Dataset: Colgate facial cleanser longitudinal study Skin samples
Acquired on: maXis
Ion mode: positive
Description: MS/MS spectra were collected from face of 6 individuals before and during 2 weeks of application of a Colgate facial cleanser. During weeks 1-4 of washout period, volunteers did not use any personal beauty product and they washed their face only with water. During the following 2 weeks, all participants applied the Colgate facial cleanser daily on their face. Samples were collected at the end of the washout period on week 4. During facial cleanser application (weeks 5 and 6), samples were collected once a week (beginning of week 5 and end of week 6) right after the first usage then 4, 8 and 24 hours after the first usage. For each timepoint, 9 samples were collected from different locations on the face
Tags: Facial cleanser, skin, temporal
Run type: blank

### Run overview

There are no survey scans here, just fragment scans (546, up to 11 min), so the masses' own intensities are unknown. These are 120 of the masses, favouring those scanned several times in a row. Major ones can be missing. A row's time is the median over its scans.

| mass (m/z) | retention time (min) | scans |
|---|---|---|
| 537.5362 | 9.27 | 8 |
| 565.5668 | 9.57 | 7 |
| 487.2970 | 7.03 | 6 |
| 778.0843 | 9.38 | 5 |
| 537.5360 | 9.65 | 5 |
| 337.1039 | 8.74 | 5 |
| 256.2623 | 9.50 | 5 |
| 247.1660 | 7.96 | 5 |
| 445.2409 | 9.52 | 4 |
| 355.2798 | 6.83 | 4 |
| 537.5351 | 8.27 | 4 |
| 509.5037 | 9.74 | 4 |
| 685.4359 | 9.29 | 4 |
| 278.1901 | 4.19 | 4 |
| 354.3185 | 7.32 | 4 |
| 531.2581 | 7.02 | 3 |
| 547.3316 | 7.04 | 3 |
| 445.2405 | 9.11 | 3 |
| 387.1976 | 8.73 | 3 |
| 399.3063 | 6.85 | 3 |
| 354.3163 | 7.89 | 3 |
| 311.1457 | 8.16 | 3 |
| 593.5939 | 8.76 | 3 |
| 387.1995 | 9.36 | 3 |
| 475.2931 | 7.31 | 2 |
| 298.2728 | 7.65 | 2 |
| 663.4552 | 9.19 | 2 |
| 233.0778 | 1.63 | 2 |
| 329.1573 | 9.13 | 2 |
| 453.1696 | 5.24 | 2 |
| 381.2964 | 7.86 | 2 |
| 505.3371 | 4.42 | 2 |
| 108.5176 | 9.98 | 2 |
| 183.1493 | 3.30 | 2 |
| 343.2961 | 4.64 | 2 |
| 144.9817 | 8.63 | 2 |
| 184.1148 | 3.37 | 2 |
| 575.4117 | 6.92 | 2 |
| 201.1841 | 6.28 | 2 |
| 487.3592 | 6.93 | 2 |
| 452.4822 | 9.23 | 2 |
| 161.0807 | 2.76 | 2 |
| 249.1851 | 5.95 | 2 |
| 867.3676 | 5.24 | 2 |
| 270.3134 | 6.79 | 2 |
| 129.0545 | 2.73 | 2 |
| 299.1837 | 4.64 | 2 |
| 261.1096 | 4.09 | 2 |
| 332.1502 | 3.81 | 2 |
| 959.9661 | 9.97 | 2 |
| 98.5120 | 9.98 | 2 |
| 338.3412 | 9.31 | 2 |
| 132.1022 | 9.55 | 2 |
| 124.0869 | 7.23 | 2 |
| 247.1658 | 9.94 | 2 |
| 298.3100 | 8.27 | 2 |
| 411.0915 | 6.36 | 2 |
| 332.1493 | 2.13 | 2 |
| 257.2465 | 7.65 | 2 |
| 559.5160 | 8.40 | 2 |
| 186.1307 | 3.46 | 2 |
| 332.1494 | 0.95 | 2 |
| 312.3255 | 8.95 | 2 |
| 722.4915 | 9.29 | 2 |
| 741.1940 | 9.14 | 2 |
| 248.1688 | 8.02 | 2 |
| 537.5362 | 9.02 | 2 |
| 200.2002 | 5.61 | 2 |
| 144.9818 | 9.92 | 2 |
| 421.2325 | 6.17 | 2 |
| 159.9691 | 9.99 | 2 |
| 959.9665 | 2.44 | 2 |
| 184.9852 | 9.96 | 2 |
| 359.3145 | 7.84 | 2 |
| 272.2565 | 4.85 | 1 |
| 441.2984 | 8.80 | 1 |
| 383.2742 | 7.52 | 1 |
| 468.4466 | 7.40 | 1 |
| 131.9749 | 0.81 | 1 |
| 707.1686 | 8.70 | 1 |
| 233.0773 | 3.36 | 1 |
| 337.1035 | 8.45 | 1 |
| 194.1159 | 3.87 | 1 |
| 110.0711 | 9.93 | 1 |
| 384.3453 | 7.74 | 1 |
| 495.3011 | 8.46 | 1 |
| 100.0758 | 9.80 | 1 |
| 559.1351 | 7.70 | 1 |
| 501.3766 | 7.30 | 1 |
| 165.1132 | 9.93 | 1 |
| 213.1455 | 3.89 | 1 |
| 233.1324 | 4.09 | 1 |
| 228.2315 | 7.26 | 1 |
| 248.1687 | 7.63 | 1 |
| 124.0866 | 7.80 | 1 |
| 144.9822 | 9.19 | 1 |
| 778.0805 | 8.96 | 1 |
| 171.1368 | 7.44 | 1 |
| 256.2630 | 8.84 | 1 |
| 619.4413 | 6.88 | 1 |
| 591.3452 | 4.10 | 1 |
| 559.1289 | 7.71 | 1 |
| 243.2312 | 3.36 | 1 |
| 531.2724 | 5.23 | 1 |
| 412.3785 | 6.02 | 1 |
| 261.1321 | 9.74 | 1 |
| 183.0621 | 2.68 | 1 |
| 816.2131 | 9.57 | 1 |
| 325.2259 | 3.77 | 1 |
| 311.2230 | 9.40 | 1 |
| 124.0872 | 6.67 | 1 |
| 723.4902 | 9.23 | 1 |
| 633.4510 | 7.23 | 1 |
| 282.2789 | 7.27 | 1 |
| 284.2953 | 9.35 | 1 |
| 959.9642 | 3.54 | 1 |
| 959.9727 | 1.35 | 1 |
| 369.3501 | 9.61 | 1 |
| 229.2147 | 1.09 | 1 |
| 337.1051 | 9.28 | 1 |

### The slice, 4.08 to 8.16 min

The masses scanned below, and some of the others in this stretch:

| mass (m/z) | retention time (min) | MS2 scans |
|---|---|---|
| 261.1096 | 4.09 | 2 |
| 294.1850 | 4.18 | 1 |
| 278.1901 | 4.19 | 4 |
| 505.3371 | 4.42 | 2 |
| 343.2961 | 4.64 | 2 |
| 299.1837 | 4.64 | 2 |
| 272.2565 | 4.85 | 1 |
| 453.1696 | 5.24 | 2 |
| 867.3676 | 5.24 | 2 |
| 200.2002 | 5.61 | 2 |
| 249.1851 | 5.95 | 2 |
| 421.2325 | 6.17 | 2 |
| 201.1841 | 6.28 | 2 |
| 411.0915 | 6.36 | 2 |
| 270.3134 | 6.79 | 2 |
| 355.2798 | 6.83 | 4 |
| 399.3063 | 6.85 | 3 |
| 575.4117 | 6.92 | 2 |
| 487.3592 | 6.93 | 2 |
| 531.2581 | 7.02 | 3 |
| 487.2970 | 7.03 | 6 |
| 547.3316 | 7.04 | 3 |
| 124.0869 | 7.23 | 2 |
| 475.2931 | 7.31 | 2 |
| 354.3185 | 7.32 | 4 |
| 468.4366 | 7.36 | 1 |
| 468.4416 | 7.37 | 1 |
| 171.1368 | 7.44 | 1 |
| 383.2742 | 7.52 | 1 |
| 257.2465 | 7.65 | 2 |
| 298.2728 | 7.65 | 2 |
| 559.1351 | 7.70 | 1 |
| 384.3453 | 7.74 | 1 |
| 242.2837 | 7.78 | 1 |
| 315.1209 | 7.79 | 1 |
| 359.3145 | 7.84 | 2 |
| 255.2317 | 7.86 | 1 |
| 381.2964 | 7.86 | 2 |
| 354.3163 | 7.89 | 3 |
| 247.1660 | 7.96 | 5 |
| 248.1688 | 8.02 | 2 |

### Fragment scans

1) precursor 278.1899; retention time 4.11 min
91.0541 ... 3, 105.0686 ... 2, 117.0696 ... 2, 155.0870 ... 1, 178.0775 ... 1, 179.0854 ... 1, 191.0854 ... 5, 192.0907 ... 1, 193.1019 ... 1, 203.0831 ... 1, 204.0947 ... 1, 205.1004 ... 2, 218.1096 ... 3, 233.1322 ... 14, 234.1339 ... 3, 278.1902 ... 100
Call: Composition C20H24N+; not identified further. Class: Dibenzocycloheptenes.
Peaks:
  91.0541 C7H7+
  105.0686 C8H9+
  117.0696 C9H9+
  179.0854 C14H11+
  191.0854 C15H11+
  205.1004 C16H13+
  233.1322 C18H17+
  278.1902 precursor

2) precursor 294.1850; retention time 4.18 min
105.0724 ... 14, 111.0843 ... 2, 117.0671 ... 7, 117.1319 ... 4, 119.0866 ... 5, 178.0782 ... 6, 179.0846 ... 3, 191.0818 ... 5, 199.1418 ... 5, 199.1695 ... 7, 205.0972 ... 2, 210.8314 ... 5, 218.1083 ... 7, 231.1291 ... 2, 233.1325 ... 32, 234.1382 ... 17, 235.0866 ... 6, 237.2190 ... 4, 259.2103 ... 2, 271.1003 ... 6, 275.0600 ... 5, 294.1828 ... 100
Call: Composition C20H24NO+; not identified further. Class: Dibenzocycloheptenes.
Peaks:
  119.0866 C9H11+
  179.0846 C14H11+
  233.1325 C18H17+
  294.1828 precursor

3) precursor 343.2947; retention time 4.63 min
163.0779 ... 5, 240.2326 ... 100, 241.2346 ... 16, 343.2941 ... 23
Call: Composition C19H39N2O3+; not identified further. Class: Carboxylic acids and derivatives.
Peaks:
  240.2326 C15H30NO+
  343.2941 precursor

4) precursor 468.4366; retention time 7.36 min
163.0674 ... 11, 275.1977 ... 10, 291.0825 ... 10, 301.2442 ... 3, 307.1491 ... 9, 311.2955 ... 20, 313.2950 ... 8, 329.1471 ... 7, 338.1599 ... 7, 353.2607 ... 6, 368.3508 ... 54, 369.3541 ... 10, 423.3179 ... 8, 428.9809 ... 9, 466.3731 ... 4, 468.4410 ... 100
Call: Composition C29H58NO3+; not identified further. A better scan would help confirm this.

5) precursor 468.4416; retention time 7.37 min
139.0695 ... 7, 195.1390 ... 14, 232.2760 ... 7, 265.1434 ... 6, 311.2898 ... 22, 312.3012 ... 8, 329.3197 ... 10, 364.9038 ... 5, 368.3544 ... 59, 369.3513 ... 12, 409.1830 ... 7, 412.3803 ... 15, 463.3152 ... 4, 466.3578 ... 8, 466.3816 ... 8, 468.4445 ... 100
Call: Ion formula probably C29H58NO3+.
Peaks:
  195.1390 C12H19O2+
  368.3544 C23H46NO2+
  369.3513 C27H45+
  412.3803 C25H50NO3+
  468.4445 precursor
Candidates for C29H57NO3 [M+H]+, with the chance of each:
  CCCCCCCCCCCCCCCCCC(=O)OCCN1C(C)(C)CC(O)CC1(C)C (12%)
  other (88%)

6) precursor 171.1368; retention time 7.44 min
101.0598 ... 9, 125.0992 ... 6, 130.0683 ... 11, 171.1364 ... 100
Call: Ion formula probably C10H19O2+.

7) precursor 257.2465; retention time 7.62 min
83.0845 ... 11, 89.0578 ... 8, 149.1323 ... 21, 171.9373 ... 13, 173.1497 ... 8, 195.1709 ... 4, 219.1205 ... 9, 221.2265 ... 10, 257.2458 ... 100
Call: Ion C16H33O2+, likely [M+H]+ of C16H32O2; structure open.

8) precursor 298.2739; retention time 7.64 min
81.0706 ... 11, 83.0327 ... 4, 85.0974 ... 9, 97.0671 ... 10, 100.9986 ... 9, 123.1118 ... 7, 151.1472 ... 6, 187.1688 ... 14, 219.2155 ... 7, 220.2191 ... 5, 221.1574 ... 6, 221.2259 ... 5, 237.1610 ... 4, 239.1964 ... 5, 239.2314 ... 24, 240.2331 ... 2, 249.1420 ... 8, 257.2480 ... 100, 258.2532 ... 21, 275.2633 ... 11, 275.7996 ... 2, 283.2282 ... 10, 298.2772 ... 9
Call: Composition C18H36NO2+; not identified further.
Peaks:
  81.0706 C6H9+
  151.1472 C11H19+
  187.1688 C11H23O2+
  221.2259 C16H29+
  257.2480 C16H33O2+

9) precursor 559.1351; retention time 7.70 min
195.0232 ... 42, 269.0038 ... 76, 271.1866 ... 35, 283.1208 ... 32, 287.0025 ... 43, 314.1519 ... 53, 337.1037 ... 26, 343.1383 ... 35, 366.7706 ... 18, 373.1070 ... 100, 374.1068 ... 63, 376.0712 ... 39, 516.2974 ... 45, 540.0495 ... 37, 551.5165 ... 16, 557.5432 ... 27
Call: Ranked ion formulas (unconfirmed): C24H28N2NaO10S+, score 0.08.

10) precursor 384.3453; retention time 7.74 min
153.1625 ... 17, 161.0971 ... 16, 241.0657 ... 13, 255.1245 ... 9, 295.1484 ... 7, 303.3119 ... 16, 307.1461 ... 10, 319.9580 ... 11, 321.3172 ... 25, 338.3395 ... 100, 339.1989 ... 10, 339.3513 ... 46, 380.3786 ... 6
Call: Composition C23H46NO3+; not identified further.
Peaks:
  153.1625 C11H21+
  161.0971 C11H13O+
  321.3172 C22H41O+
  338.3395 C22H44NO+

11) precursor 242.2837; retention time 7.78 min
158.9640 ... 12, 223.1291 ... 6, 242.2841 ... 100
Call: Ion formula probably C16H36N+. A better scan would help confirm this.

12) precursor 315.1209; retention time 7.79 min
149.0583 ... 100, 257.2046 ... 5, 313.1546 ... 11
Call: Ion formula probably C18H19O5+.
Peaks:
  149.0583 C9H9O2+
Candidates for C18H18O5 [M+H]+, with the chance of each:
  Diethylene glycol dibenzoate, O=C(OCCOCCOC(=O)c1ccccc1)c1ccccc1 (29%)
  other (71%)

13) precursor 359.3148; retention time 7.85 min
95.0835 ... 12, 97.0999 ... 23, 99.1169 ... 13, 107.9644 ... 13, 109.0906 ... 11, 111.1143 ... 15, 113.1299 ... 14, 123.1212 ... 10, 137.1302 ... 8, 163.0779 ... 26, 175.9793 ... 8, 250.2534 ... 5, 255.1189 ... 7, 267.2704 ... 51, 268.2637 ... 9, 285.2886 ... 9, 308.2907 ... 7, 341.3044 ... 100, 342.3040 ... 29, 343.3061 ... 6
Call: Composition C21H43O4+; not identified further. A better scan would help confirm this.

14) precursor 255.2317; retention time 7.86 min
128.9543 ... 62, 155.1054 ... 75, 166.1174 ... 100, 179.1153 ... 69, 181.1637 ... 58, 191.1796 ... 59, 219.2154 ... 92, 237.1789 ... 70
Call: Ion formula probably C16H31O2+. Some main peaks are unassigned, so the spectrum may be mixed.

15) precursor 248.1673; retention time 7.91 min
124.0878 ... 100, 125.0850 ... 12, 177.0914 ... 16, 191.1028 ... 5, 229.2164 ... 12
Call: Ion C12H19N6+, likely [M+H]+ of C12H18N6; structure open. The selected precursor is its M+1 isotope peak.

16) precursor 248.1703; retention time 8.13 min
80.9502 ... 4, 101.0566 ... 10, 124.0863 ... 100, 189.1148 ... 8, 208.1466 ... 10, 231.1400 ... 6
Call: Unassigned.

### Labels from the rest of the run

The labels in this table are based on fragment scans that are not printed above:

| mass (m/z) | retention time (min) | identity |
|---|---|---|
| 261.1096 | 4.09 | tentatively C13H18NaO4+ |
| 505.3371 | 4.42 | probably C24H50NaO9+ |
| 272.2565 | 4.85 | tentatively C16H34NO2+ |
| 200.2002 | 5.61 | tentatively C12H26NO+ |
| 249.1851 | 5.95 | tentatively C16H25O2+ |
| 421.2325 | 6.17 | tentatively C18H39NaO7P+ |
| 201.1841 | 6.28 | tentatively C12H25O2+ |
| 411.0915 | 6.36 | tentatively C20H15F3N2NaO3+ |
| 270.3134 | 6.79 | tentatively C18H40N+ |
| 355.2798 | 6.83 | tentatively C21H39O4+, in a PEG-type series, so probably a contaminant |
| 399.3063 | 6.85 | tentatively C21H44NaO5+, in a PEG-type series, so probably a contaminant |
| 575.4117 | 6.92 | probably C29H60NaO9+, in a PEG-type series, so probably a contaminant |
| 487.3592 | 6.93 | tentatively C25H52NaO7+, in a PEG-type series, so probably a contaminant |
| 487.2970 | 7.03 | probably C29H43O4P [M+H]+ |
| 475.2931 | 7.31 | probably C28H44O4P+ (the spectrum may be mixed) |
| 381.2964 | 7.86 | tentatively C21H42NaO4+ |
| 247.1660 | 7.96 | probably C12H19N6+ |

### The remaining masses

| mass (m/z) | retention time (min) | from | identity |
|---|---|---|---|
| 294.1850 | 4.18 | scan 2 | C20H24NO+ |
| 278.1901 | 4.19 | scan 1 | C20H24N+ |
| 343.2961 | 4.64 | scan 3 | C19H39N2O3+ |
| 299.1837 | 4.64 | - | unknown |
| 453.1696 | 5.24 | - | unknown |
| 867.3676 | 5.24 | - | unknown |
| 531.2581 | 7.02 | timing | probably [M+2Na-H]+ of the molecule that gives 487.2970 (C29H43O4P) |
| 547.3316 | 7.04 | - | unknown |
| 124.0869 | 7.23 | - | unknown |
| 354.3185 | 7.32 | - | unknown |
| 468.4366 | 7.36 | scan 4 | probably C29H58NO3+ |
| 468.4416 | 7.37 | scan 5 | tentatively C29H58NO3+ |
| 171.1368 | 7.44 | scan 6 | tentatively C10H19O2+ |
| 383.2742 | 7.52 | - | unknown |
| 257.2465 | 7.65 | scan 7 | probably C16H32O2 [M+H]+ |
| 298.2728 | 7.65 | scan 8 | C18H36NO2+ |
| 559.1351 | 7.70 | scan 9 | unknown |
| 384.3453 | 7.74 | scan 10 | C23H46NO3+ |
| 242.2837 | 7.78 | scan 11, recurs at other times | tentatively C16H36N+ (perhaps background, or a peak's tail) |
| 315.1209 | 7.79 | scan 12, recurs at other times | tentatively C18H19O5+ (perhaps background, or a peak's tail) |
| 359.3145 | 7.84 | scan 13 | probably C21H43O4+ |
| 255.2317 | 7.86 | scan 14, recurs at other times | tentatively C16H31O2+ (the spectrum may be mixed) (perhaps background, or a peak's tail) |
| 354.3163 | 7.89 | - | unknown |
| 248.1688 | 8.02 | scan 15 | perhaps an isotope peak of C12H19N6+ |

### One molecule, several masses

- At 7.03 min, 2 masses probably come from one molecule, C29H43O4P: 487.2970 [M+H]+ and 531.2581 [M+2Na-H]+.